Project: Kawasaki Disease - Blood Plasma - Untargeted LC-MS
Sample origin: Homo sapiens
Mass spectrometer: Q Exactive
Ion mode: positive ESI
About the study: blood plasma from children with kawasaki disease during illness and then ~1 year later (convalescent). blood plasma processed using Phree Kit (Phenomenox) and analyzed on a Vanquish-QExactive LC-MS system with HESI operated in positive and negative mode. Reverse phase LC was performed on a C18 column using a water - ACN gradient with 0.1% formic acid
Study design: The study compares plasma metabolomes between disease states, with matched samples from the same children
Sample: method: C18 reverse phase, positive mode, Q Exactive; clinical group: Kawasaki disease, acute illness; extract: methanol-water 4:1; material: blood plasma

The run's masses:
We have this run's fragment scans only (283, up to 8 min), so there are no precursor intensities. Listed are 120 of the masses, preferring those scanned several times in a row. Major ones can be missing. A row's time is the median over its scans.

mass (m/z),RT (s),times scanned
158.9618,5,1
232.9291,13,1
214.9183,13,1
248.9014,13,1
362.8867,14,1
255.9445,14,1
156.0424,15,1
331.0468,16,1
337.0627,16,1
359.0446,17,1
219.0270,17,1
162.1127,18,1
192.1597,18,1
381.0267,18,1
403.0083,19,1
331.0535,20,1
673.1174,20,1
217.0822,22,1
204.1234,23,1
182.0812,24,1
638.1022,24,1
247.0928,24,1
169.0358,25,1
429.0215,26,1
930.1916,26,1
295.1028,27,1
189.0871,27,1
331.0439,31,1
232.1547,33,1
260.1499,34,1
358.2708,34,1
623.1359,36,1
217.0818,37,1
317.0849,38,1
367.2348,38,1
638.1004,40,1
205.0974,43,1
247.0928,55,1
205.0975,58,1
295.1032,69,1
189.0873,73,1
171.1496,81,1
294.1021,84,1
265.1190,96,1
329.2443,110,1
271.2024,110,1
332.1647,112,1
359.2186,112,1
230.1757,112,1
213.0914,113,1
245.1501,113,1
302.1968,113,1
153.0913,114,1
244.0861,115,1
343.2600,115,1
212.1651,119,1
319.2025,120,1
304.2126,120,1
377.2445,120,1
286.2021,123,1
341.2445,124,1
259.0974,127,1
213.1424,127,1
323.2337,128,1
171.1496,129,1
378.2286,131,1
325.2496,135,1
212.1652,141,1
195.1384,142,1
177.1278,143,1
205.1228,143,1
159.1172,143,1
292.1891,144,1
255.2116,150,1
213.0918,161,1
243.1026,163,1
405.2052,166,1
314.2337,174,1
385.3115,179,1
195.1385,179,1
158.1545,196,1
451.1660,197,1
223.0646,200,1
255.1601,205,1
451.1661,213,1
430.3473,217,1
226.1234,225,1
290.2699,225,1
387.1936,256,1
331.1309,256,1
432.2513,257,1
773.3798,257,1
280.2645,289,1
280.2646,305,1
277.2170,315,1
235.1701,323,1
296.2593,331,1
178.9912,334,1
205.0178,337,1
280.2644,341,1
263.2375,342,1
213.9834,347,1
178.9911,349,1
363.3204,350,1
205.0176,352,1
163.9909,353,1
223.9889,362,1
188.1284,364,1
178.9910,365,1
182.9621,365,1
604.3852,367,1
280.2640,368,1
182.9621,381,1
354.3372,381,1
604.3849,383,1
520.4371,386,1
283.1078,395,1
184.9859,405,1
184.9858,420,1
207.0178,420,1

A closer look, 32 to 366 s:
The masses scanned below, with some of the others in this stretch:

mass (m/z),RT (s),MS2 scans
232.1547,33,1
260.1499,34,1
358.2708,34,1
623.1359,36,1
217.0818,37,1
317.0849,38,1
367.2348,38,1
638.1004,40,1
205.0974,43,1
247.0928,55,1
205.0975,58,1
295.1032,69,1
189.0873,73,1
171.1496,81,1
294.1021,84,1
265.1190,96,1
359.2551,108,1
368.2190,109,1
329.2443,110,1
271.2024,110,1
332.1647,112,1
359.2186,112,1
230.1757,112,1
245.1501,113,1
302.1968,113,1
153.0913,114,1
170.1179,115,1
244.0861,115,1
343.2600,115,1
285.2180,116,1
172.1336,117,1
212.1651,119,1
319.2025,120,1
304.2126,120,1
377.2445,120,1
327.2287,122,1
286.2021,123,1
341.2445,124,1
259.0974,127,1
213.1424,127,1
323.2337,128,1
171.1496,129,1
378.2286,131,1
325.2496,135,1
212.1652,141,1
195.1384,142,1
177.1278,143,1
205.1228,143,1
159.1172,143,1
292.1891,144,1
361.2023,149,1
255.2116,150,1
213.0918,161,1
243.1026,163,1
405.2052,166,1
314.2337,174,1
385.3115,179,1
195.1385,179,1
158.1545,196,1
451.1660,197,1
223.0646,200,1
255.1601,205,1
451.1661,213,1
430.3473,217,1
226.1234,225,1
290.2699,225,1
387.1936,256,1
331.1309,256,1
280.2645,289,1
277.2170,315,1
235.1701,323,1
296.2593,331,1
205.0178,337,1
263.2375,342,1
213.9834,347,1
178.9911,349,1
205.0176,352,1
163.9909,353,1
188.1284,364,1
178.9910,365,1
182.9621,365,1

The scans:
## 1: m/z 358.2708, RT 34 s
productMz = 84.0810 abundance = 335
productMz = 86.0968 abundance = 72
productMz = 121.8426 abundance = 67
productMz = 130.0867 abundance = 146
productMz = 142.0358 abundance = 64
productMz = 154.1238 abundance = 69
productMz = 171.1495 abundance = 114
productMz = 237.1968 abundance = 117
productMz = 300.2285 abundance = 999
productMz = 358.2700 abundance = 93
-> Tentative composition C18H36N3O4+.
Fragment ions:
- 84.0810 = C5H10N+
- 86.0968 = C5H12N+
- 130.0867 = C6H12NO2+
- 154.1238 = C9H16NO+
- 171.1495 = C9H19N2O+
- 237.1968 = C14H25N2O+
- 300.2285 = C15H30N3O3+ loss of C3H6O
- 358.2700 = C18H36N3O4+ precursor

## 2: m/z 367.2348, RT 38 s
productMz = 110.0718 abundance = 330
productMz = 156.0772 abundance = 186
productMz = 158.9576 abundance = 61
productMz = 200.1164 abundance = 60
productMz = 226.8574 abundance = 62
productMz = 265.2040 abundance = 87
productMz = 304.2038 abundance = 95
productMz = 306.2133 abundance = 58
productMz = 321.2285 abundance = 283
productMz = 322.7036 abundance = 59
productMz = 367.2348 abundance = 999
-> C18H31N4O4+; most likely C18H30N4O4 as [M+H]+. No structure assigned.
Fragment ions:
- 110.0718 = C5H8N3+
- 156.0772 = C6H10N3O2+
- 304.2038 = C17H26N3O2+ loss of CH5NO2
- 321.2285 = C17H29N4O2+ loss of CH2O2
- 367.2348 = C18H31N4O4+ precursor
Chance of each structure for C18H30N4O4 [M+H]+:
- CCCCCCCCC(=O)NCCC(=O)NC(Cc1cnc[nH]1)C(=O)O (13%)
- CCCCCCCCCC(=O)NCC(=O)NC(Cc1cnc[nH]1)C(=O)O (in silico) (6%)
- CCCCCCC(=O)NC(C(=O)NC(Cc1cnc[nH]1)C(=O)O)C(C)C (in silico) (4%)
- none of these (77%)

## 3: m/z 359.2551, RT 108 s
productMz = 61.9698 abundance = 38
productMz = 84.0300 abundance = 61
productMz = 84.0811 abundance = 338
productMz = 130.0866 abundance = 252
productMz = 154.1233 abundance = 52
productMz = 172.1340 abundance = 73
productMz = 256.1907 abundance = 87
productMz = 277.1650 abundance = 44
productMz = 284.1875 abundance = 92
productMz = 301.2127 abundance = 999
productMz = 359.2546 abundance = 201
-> C18H35N2O5+; most likely C18H34N2O5 as [M+H]+. No structure assigned.
Fragment ions:
- 84.0811 = C5H10N+
- 130.0866 = C6H12NO2+
- 154.1233 = C9H16NO+
- 172.1340 = C9H18NO2+
- 256.1907 = C14H26NO3+
- 284.1875 = C15H26NO4+ loss of C3H9NO
- 301.2127 = C15H29N2O4+ loss of C3H6O
- 359.2546 = C18H35N2O5+ precursor

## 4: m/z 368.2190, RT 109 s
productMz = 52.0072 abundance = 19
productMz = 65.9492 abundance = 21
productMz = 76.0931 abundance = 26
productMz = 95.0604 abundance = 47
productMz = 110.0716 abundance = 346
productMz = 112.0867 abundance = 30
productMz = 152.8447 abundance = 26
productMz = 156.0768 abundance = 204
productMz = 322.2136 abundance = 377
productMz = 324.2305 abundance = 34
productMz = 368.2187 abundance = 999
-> C18H30N3O5+; most likely C18H29N3O5 as [M+H]+. No structure assigned.
Fragment ions:
- 95.0604 = C5H7N2+
- 110.0716 = C5H8N3+
- 112.0867 = C5H10N3+
- 156.0768 = C6H10N3O2+
- 322.2136 = C17H28N3O3+ loss of CH2O2
- 324.2305 = C17H30N3O3+ loss of CO2
- 368.2187 = C18H30N3O5+ precursor
Chance of each structure for C18H29N3O5 [M+H]+:
- O=C(O)CCCCCCCCCCC(=O)NC(Cc1cnc[nH]1)C(=O)O (in silico) (21%)
- none of these (79%)

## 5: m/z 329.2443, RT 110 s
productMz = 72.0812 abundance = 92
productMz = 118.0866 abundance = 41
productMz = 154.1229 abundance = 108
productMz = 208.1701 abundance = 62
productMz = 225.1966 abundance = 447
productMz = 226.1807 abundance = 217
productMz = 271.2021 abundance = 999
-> C17H33N2O4+; most likely C17H32N2O4 as [M+H]+. No structure assigned.
Fragment ions:
- 72.0812 = C4H10N+
- 118.0866 = C5H12NO2+
- 154.1229 = C9H16NO+
- 208.1701 = C13H22NO+
- 225.1966 = C13H25N2O+
- 226.1807 = C13H24NO2+
- 271.2021 = C14H27N2O3+ loss of C3H6O

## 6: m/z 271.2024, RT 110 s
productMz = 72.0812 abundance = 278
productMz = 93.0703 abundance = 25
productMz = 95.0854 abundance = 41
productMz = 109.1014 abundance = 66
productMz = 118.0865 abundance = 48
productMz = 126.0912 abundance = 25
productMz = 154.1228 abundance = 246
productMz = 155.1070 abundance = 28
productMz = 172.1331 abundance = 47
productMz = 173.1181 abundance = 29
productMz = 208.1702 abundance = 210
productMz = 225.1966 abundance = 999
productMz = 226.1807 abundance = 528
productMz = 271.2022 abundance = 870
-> The ion is C14H27N2O3+.
Fragment ions:
- 72.0812 = C4H10N+
- 95.0854 = C7H11+
- 109.1014 = C8H13+
- 118.0865 = C5H12NO2+
- 154.1228 = C9H16NO+
- 172.1331 = C9H18NO2+ loss of C5H9NO
- 208.1702 = C13H22NO+ loss of CH5NO2
- 225.1966 = C13H25N2O+ loss of CH2O2
- 226.1807 = C13H24NO2+ loss of CH3NO
- 271.2022 = C14H27N2O3+ precursor

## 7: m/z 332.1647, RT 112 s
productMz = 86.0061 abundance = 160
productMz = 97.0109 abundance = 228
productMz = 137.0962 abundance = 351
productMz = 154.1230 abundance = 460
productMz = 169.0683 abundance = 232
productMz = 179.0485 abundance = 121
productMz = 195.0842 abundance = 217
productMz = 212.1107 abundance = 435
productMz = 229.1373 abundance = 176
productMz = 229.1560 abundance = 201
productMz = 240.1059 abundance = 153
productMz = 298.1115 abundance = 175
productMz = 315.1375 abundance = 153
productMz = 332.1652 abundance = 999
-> Formula C14H25N3O4S ([M+H]+), rings plus double bonds: 4. No structure assigned.
Fragment ions:
- 86.0061 = C3H4NS+
- 97.0109 = C5H5S+
- 137.0962 = C9H13O+
- 154.1230 = C9H16NO+
- 169.0683 = C9H13OS+
- 179.0485 = C5H11N2O3S+
- 195.0842 = C11H15OS+
- 212.1107 = C11H18NOS+
- 229.1373 = C11H21N2OS+
- 229.1560 = C11H21N2O3+
- 240.1059 = C12H18NO2S+ loss of C2H8N2O2
- 315.1375 = C14H23N2O4S+ loss of NH3
- 332.1652 = C14H26N3O4S+ precursor

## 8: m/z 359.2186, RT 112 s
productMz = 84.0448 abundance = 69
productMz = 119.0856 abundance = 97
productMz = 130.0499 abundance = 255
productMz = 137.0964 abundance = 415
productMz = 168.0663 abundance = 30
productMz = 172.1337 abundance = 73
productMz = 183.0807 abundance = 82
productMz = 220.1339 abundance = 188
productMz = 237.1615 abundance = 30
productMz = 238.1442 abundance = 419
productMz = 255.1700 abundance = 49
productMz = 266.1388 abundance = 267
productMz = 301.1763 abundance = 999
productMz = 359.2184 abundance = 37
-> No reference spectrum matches. Formula candidates: C17H31N2O6+, score 0.52. The first would be C17H30N2O6 as [M+H]+. Assuming C17H31N2O6+: assigned ions: 301.1763 C14H25N2O5+, 266.1388 C14H20NO4+, 255.1700 C13H23N2O3+, 238.1442 C13H20NO3+, 183.0807 C13H11O+, 172.1337 C9H18NO2+, 137.0964 C9H13O+, 130.0499 C5H8NO3+, 119.0856 C9H11+, 84.0448 C4H6NO+.

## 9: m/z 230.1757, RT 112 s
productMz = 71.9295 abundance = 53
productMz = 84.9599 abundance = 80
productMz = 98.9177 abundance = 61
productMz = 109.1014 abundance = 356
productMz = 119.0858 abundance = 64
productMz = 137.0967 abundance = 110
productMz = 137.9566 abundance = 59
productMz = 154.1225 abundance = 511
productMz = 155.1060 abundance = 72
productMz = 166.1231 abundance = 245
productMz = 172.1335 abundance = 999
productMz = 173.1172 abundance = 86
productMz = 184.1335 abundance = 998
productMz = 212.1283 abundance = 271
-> C12H24NO3+; most likely C12H23NO3 as [M+H]+. No structure assigned.
Fragment ions:
- 109.1014 = C8H13+
- 119.0858 = C9H11+
- 137.0967 = C9H13O+
- 154.1225 = C9H16NO+ loss of C3H8O2
- 166.1231 = C10H16NO+
- 172.1335 = C9H18NO2+ loss of C3H6O
- 173.1172 = C9H17O3+ loss of C3H7N
- 184.1335 = C10H18NO2+ loss of C2H6O

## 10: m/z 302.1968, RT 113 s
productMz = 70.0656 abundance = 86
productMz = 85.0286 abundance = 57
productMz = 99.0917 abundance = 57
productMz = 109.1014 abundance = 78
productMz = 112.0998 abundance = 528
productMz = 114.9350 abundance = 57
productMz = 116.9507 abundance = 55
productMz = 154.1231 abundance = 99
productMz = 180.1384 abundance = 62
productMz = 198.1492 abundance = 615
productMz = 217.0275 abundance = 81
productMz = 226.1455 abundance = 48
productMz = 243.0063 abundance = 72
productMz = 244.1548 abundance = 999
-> The ion is C15H28NO5+.
Fragment ions:
- 70.0656 = C4H8N+
- 85.0286 = C4H5O2+
- 109.1014 = C8H13+
- 154.1231 = C9H16NO+
- 180.1384 = C11H18NO+
- 198.1492 = C11H20NO2+
- 244.1548 = C12H22NO4+ loss of C3H6O

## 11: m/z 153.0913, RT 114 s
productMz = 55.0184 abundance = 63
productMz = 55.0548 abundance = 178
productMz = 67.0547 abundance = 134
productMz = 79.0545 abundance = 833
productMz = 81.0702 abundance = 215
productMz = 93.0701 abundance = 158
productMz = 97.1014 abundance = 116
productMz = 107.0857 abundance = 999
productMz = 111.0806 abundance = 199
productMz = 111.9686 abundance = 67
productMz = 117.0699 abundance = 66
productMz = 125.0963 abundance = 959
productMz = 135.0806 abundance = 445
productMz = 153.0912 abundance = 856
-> The ion is C9H13O2+.
Fragment ions:
- 55.0184 = C3H3O+ loss of C6H10O
- 55.0548 = C4H7+ loss of C5H6O2
- 67.0547 = C5H7+ loss of C4H6O2
- 79.0545 = C6H7+ loss of C3H6O2
- 81.0702 = C6H9+ loss of C3H4O2
- 93.0701 = C7H9+ loss of C2H4O2
- 97.1014 = C7H13+ loss of C2O2
- 107.0857 = C8H11+ loss of CH2O2
- 111.0806 = C7H11O+ loss of C2H2O
- 117.0699 = C9H9+ loss of 2 H2O
- 125.0963 = C8H13O+ loss of CO
- 135.0806 = C9H11O+ loss of H2O
- 153.0912 = C9H13O2+ precursor

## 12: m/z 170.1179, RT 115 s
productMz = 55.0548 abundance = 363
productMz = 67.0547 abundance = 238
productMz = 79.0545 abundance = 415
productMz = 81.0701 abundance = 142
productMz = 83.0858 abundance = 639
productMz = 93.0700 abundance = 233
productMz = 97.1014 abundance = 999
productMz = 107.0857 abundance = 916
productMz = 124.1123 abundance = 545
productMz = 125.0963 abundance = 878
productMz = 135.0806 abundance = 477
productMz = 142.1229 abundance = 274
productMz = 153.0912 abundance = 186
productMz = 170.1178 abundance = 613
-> The ion is C9H16NO2+.
Fragment ions:
- 55.0548 = C4H7+
- 67.0547 = C5H7+
- 79.0545 = C6H7+ loss of C3H9NO2
- 81.0701 = C6H9+ loss of C3H7NO2
- 83.0858 = C6H11+ loss of C3H5NO2
- 93.0700 = C7H9+ loss of C2H7NO2
- 97.1014 = C7H13+ loss of C2H3NO2
- 107.0857 = C8H11+ loss of CH5NO2
- 124.1123 = C8H14N+ loss of CH2O2
- 125.0963 = C8H13O+ loss of CH3NO
- 135.0806 = C9H11O+ loss of H2O + NH3
- 142.1229 = C8H16NO+ loss of CO
- 153.0912 = C9H13O2+ loss of NH3
- 170.1178 = C9H16NO2+ precursor
Chance of each structure for C9H17NO3 [M+H-H2O]+:
- 9-amino-9-oxononanoic acid, NC(=O)CCCCCCCC(=O)O (10%)
- none of these (90%)

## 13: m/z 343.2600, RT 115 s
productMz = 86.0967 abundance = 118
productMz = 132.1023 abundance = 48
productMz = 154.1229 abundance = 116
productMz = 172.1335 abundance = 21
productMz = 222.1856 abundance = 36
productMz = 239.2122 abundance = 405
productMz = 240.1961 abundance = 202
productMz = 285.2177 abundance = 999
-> C18H35N2O4+; most likely C18H34N2O4 as [M+H]+. No structure assigned. Likely class: Carboxylic acids and derivatives.
Fragment ions:
- 86.0967 = C5H12N+
- 132.1023 = C6H14NO2+
- 154.1229 = C9H16NO+
- 239.2122 = C14H27N2O+
- 240.1961 = C14H26NO2+
- 285.2177 = C15H29N2O3+ loss of C3H6O

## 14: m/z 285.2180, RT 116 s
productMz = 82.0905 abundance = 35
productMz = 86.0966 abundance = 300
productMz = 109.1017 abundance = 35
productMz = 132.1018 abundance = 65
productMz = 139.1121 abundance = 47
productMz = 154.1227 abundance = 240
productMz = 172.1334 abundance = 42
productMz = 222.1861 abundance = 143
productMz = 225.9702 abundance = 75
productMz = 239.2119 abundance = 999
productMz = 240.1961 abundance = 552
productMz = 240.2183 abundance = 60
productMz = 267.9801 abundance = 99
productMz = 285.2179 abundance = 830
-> The ion is C15H29N2O3+. Likely class: Carboxylic acids and derivatives.
Fragment ions:
- 86.0966 = C5H12N+
- 132.1018 = C6H14NO2+
- 139.1121 = C9H15O+
- 154.1227 = C9H16NO+
- 172.1334 = C9H18NO2+
- 222.1861 = C14H24NO+ loss of CH5NO2
- 239.2119 = C14H27N2O+ loss of CH2O2
- 240.1961 = C14H26NO2+ loss of CH3NO
- 285.2179 = C15H29N2O3+ precursor

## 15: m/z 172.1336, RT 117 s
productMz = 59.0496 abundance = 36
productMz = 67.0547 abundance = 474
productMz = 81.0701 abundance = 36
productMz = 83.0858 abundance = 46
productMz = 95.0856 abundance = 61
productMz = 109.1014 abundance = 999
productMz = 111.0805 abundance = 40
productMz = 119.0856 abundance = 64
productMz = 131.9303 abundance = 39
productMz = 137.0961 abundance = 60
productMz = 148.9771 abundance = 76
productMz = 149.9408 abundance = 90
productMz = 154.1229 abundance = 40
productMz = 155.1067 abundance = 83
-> The ion is C9H18NO2+.
Fragment ions:
- 67.0547 = C5H7+
- 83.0858 = C6H11+ loss of C3H7NO2
- 95.0856 = C7H11+ loss of C2H7NO2
- 109.1014 = C8H13+ loss of CH5NO2
- 119.0856 = C9H11+ loss of 2 H2O + NH3
- 137.0961 = C9H13O+ loss of H2O + NH3
- 154.1229 = C9H16NO+ loss of H2O
- 155.1067 = C9H15O2+ loss of NH3

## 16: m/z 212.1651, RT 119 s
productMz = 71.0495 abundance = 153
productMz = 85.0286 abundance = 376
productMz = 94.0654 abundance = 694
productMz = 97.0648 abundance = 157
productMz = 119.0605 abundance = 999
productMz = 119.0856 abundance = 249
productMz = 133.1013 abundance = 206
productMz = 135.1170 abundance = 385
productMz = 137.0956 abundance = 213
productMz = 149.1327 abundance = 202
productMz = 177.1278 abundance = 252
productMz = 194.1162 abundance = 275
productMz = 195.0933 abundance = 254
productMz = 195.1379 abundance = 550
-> The ion is C12H22NO2+.
Fragment ions:
- 71.0495 = C4H7O+
- 85.0286 = C4H5O2+
- 97.0648 = C6H9O+
- 119.0856 = C9H11+
- 133.1013 = C10H13+
- 135.1170 = C10H15+ loss of C2H7NO2
- 137.0956 = C9H13O+ loss of C3H9NO
- 149.1327 = C11H17+ loss of CH5NO2
- 177.1278 = C12H17O+ loss of H2O + NH3
- 195.1379 = C12H19O2+ loss of NH3

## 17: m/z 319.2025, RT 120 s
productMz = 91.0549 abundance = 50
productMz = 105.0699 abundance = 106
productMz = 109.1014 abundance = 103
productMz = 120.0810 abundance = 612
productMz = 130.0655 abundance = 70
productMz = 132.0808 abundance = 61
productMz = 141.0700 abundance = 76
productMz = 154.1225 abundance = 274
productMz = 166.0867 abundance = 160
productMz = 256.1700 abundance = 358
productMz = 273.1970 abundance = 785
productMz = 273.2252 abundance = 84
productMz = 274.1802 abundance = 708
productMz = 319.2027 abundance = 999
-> The ion is C18H27N2O3+.
Fragment ions:
- 91.0549 = C7H7+
- 105.0699 = C8H9+
- 109.1014 = C8H13+
- 120.0810 = C8H10N+
- 130.0655 = C9H8N+
- 132.0808 = C9H10N+
- 141.0700 = C11H9+
- 154.1225 = C9H16NO+
- 166.0867 = C9H12NO2+
- 256.1700 = C17H22NO+ loss of CH5NO2
- 273.1970 = C17H25N2O+ loss of CH2O2
- 274.1802 = C17H24NO2+ loss of CH3NO
- 319.2027 = C18H27N2O3+ precursor

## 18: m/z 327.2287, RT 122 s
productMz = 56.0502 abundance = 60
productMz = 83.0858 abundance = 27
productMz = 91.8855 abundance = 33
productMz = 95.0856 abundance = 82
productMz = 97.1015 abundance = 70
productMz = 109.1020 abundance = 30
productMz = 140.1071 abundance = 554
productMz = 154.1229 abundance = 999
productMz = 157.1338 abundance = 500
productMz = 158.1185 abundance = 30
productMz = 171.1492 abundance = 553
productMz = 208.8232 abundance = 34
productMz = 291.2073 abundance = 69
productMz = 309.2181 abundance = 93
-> The ion is C17H31N2O4+.
Fragment ions:
- 56.0502 = C3H6N+
- 95.0856 = C7H11+
- 97.1015 = C7H13+
- 140.1071 = C8H14NO+
- 154.1229 = C9H16NO+
- 157.1338 = C8H17N2O+
- 171.1492 = C9H19N2O+
- 291.2073 = C17H27N2O2+ loss of 2 H2O
- 309.2181 = C17H29N2O3+ loss of H2O

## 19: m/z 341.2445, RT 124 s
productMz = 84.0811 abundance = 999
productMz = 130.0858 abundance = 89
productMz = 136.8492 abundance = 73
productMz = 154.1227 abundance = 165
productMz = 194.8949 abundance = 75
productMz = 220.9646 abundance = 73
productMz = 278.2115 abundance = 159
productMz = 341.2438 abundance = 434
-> Tentative composition C18H33N2O4+.
Fragment ions:
- 84.0811 = C5H10N+
- 130.0858 = C6H12NO2+
- 154.1227 = C9H16NO+
- 278.2115 = C17H28NO2+ loss of CH5NO2
- 341.2438 = C18H33N2O4+ precursor

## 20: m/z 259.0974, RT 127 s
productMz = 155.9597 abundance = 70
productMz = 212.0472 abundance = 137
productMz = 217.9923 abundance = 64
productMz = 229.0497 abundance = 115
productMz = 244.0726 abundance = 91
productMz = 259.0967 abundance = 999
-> C15H15O4+; most likely C15H14O4 as [M+H]+. No structure assigned.
Fragment ions:
- 212.0472 = C13H8O3+•
- 229.0497 = C13H9O4+ loss of C2H6
- 244.0726 = C14H12O4+•
- 259.0967 = C15H15O4+ precursor

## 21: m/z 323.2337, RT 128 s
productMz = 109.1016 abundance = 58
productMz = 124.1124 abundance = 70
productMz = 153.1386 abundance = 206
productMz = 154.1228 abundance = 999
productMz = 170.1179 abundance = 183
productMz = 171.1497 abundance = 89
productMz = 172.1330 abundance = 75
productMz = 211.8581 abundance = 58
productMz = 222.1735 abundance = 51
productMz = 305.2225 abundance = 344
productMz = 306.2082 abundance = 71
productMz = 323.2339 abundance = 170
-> The ion is C18H31N2O3+.
Fragment ions:
- 109.1016 = C8H13+
- 124.1124 = C8H14N+
- 153.1386 = C9H17N2+
- 154.1228 = C9H16NO+
- 170.1179 = C9H16NO2+
- 171.1497 = C9H19N2O+
- 172.1330 = C9H18NO2+
- 305.2225 = C18H29N2O2+ loss of H2O
- 306.2082 = C18H28NO3+ loss of NH3
- 323.2339 = C18H31N2O3+ precursor
Chance of each structure for C18H30N2O3 [M+H]+:
- NCC1(CC(=O)N2C(C(=O)O)CC3CCCCC32)CCCCC1 (13%)
- none of these (87%)

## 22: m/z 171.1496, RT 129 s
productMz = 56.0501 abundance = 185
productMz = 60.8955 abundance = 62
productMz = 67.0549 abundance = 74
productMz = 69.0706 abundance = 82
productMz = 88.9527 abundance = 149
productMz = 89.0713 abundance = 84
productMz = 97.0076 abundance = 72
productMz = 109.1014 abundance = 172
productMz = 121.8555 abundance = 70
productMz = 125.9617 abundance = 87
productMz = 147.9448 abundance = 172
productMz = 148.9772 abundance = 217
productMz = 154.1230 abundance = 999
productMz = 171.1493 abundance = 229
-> The ion is C9H19N2O+.
Fragment ions:
- 56.0501 = C3H6N+
- 67.0549 = C5H7+
- 69.0706 = C5H9+
- 89.0713 = C3H9N2O+ loss of C6H10
- 109.1014 = C8H13+ loss of CH6N2O
- 154.1230 = C9H16NO+ loss of NH3
- 171.1493 = C9H19N2O+ precursor

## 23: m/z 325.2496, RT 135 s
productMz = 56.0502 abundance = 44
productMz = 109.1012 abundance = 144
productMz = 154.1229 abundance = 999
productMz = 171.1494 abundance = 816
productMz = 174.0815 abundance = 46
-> C18H33N2O3+; most likely C18H32N2O3 as [M+H]+. No structure assigned.
Fragment ions:
- 56.0502 = C3H6N+
- 109.1012 = C8H13+
- 154.1229 = C9H16NO+
- 171.1494 = C9H19N2O+

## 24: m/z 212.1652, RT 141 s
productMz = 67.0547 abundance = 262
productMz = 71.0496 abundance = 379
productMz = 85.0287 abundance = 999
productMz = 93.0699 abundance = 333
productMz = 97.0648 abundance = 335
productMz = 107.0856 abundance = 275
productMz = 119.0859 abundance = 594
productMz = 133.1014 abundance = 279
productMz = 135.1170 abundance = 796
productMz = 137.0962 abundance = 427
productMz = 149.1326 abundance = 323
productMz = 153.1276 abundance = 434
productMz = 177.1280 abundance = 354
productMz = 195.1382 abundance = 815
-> The ion is C12H22NO2+.
Fragment ions:
- 67.0547 = C5H7+
- 71.0496 = C4H7O+
- 85.0287 = C4H5O2+
- 93.0699 = C7H9+
- 97.0648 = C6H9O+
- 107.0856 = C8H11+
- 119.0859 = C9H11+
- 133.1014 = C10H13+
- 135.1170 = C10H15+ loss of C2H7NO2
- 137.0962 = C9H13O+ loss of C3H9NO
- 149.1326 = C11H17+ loss of CH5NO2
- 153.1276 = C10H17O+ loss of C2H5NO
- 177.1280 = C12H17O+ loss of H2O + NH3
- 195.1382 = C12H19O2+ loss of NH3

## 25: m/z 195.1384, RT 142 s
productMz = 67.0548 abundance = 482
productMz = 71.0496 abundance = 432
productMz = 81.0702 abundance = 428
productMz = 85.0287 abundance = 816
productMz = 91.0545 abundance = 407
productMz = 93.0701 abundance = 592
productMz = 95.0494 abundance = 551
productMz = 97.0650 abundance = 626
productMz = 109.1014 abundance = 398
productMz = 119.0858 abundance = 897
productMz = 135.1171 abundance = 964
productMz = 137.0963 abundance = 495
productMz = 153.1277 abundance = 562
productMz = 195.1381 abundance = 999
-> The ion is C12H19O2+.
Fragment ions:
- 67.0548 = C5H7+
- 71.0496 = C4H7O+
- 81.0702 = C6H9+
- 85.0287 = C4H5O2+
- 91.0545 = C7H7+
- 93.0701 = C7H9+
- 95.0494 = C6H7O+
- 97.0650 = C6H9O+ loss of C6H10O
- 109.1014 = C8H13+ loss of C4H6O2
- 119.0858 = C9H11+ loss of C3H8O2
- 135.1171 = C10H15+ loss of C2H4O2
- 137.0963 = C9H13O+ loss of C3H6O
- 153.1277 = C10H17O+ loss of C2H2O
- 195.1381 = C12H19O2+ precursor

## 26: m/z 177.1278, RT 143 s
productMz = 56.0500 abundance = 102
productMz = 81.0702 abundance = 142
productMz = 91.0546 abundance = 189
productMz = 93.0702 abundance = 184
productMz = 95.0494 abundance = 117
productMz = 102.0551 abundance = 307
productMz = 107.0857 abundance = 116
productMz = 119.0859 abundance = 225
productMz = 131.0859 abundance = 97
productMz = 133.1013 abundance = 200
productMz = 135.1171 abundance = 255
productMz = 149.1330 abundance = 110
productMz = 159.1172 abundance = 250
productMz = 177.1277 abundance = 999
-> The ion is C12H17O+.
Fragment ions:
- 81.0702 = C6H9+ loss of C6H8O
- 91.0546 = C7H7+ loss of C5H10O
- 93.0702 = C7H9+ loss of C5H8O
- 95.0494 = C6H7O+ loss of C6H10
- 107.0857 = C8H11+ loss of C4H6O
- 119.0859 = C9H11+ loss of C3H6O
- 131.0859 = C10H11+ loss of C2H6O
- 133.1013 = C10H13+ loss of C2H4O
- 135.1171 = C10H15+ loss of C2H2O
- 149.1330 = C11H17+ loss of CO
- 159.1172 = C12H15+ loss of H2O
- 177.1277 = C12H17O+ precursor

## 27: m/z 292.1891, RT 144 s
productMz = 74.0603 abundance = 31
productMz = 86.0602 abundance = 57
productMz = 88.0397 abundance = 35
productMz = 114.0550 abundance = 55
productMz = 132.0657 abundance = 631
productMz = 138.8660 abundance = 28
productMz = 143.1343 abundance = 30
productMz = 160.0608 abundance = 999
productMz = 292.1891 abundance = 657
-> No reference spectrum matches. No formula scored well. By mass alone: 132.0657 C5H10NO3+, 114.0550 C5H8NO2+, 86.0602 C4H8NO+.

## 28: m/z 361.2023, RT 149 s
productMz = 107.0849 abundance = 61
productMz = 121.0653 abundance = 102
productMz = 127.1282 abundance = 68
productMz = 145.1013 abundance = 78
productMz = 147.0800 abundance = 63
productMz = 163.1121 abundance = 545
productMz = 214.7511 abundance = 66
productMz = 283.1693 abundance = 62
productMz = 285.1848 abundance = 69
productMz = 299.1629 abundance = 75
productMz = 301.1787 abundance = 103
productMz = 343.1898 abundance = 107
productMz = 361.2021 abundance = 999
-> Tentative: Cortisone (C21H28O5, [M+H]+), CC12CCC(=O)C=C1CCC1C2C(=O)CC2(C)C1CCC2(O)C(=O)CO, or a close isomer.
Fragment ions:
- 107.0849 = C8H11+
- 121.0653 = C8H9O+
- 145.1013 = C11H13+
- 147.0800 = C10H11O+
- 163.1121 = C11H15O+
- 283.1693 = C19H23O2+ loss of C2H6O3
- 285.1848 = C19H25O2+ loss of C2H4O3
- 343.1898 = C21H27O4+ loss of H2O
- 361.2021 = C21H29O5+ precursor

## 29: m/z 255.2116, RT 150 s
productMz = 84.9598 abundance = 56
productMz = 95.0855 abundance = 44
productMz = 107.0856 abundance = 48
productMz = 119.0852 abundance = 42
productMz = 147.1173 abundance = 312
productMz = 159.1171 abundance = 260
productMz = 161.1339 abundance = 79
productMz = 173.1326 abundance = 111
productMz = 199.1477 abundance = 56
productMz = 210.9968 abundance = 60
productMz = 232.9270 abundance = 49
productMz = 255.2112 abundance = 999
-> The ion is C19H27+.
Fragment ions:
- 95.0855 = C7H11+
- 107.0856 = C8H11+
- 119.0852 = C9H11+
- 147.1173 = C11H15+
- 159.1171 = C12H15+ loss of C7H12
- 161.1339 = C12H17+ loss of C7H10
- 173.1326 = C13H17+ loss of C6H10
- 199.1477 = C15H19+ loss of C4H8
- 255.2112 = C19H27+ precursor

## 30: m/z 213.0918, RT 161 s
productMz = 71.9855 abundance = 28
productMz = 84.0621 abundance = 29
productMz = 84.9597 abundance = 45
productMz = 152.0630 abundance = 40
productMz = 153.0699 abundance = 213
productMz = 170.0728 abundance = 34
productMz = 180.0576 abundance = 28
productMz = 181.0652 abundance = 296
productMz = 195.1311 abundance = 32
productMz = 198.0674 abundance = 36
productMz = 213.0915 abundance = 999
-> The ion is C14H13O2+.
Fragment ions:
- 152.0630 = C12H8+•
- 153.0699 = C12H9+ loss of C2H4O2
- 170.0728 = C12H10O+•
- 181.0652 = C13H9O+ loss of CH4O
- 198.0674 = C13H10O2+•
- 213.0915 = C14H13O2+ precursor

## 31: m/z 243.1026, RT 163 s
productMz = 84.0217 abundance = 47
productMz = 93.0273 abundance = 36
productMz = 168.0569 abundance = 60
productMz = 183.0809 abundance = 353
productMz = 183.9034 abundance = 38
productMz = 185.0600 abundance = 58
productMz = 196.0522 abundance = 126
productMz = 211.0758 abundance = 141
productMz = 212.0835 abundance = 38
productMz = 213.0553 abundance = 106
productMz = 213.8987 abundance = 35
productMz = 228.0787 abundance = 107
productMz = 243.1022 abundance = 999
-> C15H15O3+; most likely C15H14O3 as [M+H]+. No structure assigned.
Fragment ions:
- 168.0569 = C12H8O+•
- 183.0809 = C13H11O+ loss of C2H4O2
- 185.0600 = C12H9O2+ loss of C3H6O
- 196.0522 = C13H8O2+•
- 211.0758 = C14H11O2+ loss of CH4O
- 212.0835 = C14H12O2+•
- 213.0553 = C13H9O3+ loss of C2H6
- 228.0787 = C14H12O3+•
- 243.1022 = C15H15O3+ precursor

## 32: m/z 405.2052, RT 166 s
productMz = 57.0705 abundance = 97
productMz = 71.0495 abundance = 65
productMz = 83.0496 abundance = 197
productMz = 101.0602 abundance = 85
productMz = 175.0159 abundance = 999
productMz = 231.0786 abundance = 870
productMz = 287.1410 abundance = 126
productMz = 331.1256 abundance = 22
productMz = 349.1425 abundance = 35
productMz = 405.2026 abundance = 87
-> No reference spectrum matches. Formula candidates: C19H34O7P+, score 0.35. By mass alone: 101.0602 C5H9O2+, 83.0496 C5H7O+, 71.0495 C4H7O+, 57.0705 C4H9+.

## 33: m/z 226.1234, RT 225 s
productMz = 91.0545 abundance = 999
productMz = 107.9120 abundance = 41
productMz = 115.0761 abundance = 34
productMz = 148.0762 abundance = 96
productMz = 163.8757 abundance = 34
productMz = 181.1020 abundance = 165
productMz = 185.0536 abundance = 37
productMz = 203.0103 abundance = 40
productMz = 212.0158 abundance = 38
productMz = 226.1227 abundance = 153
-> The ion is C15H16NO+.
Fragment ions:
- 91.0545 = C7H7+
- 148.0762 = C9H10NO+ loss of C6H6
- 181.1020 = C14H13+ loss of CH3NO
- 226.1227 = C15H16NO+ precursor

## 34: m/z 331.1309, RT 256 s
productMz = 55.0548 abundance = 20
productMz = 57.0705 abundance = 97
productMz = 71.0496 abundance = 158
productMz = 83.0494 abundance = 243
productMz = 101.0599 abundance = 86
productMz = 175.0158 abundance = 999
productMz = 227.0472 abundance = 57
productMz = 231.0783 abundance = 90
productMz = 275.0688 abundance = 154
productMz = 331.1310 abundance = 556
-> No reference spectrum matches. Formula candidates: C15H24O6P+, score 0.69; C20H20NaO3+, score 0.24. The first would be C15H23O6P as [M+H]+. Assuming C15H24O6P+: assigned product ions: 275.0688 C11H16O6P+, 231.0783 C10H16O4P+, 227.0472 C10H12O4P+, 175.0158 C6H8O4P+, 101.0599 C5H9O2+, 83.0494 C5H7O+, 71.0496 C4H7O+, 57.0705 C4H9+. Losses from the precursor: C4H8 to 275.0688.

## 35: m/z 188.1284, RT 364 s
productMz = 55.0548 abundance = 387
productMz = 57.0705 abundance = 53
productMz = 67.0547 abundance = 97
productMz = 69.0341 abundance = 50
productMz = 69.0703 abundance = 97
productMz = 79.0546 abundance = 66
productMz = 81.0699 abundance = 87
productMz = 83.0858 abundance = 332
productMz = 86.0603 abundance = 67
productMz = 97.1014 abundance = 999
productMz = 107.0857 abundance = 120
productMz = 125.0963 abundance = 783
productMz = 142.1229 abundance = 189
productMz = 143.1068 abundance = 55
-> C9H18NO3+; most likely C9H17NO3 as [M+H]+. No structure assigned.
Fragment ions:
- 55.0548 = C4H7+
- 57.0705 = C4H9+
- 67.0547 = C5H7+
- 69.0341 = C4H5O+
- 69.0703 = C5H9+
- 79.0546 = C6H7+
- 81.0699 = C6H9+
- 83.0858 = C6H11+
- 86.0603 = C4H8NO+
- 97.1014 = C7H13+ loss of C2H5NO3
- 107.0857 = C8H11+
- 125.0963 = C8H13O+ loss of CH5NO2
- 142.1229 = C8H16NO+ loss of CH2O2
- 143.1068 = C8H15O2+ loss of CH3NO

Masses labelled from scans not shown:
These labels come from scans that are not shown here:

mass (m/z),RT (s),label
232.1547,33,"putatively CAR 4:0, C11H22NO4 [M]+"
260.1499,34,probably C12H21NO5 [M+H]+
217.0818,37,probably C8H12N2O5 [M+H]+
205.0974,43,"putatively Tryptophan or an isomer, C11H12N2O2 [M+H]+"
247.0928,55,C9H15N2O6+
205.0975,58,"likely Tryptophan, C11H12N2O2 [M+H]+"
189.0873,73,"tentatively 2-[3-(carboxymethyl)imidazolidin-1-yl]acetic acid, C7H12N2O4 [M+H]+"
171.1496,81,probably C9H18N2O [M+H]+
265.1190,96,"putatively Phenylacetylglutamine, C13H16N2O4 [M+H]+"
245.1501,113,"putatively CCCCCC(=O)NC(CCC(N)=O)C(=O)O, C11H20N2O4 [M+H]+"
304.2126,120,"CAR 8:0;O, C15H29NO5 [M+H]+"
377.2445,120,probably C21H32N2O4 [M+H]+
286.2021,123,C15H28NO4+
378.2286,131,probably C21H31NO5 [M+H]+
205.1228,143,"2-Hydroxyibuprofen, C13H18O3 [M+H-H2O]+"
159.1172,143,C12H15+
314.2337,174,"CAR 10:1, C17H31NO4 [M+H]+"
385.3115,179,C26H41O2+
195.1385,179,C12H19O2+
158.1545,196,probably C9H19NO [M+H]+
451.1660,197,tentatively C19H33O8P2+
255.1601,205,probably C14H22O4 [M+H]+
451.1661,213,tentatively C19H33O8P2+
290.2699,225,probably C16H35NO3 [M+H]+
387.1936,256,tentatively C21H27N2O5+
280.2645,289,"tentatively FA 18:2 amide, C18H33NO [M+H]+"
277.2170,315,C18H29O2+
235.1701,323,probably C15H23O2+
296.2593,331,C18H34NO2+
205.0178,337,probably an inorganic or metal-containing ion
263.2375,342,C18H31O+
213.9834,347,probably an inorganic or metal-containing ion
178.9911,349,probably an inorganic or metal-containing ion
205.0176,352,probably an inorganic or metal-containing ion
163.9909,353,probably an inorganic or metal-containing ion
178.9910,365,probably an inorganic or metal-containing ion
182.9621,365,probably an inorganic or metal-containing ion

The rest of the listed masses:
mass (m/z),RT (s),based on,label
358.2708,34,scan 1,tentatively C18H36N3O4+
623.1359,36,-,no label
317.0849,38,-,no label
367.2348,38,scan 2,probably C18H30N4O4 [M+H]+
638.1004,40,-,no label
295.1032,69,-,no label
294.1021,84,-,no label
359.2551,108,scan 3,probably C18H34N2O5 [M+H]+
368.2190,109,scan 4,probably C18H29N3O5 [M+H]+
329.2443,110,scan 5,probably C17H32N2O4 [M+H]+
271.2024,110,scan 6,C14H27N2O3+
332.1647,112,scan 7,probably C14H25N3O4S [M+H]+
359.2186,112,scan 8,no label
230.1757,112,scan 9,probably C12H23NO3 [M+H]+
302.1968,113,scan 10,C15H28NO5+
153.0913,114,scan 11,C9H13O2+
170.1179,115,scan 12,C9H16NO2+
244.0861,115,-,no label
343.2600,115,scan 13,probably C18H34N2O4 [M+H]+
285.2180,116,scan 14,C15H29N2O3+
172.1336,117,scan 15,C9H18NO2+
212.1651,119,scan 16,C12H22NO2+
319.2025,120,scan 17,C18H27N2O3+
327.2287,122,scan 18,C17H31N2O4+
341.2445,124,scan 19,tentatively C18H33N2O4+
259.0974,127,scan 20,probably C15H14O4 [M+H]+
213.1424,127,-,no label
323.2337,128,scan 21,C18H31N2O3+
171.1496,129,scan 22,C9H19N2O+
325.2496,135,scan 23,probably C18H32N2O3 [M+H]+
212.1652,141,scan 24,C12H22NO2+
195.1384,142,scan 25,C12H19O2+
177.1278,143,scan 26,C12H17O+
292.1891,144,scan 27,no label
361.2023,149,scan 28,"tentatively Cortisone or an isomer, C21H28O5 [M+H]+"
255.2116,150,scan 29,C19H27+
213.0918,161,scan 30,C14H13O2+
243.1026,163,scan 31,probably C15H14O3 [M+H]+
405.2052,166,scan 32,no label
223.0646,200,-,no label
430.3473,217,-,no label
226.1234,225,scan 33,C15H16NO+
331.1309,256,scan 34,no label
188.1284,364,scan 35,probably C9H17NO3 [M+H]+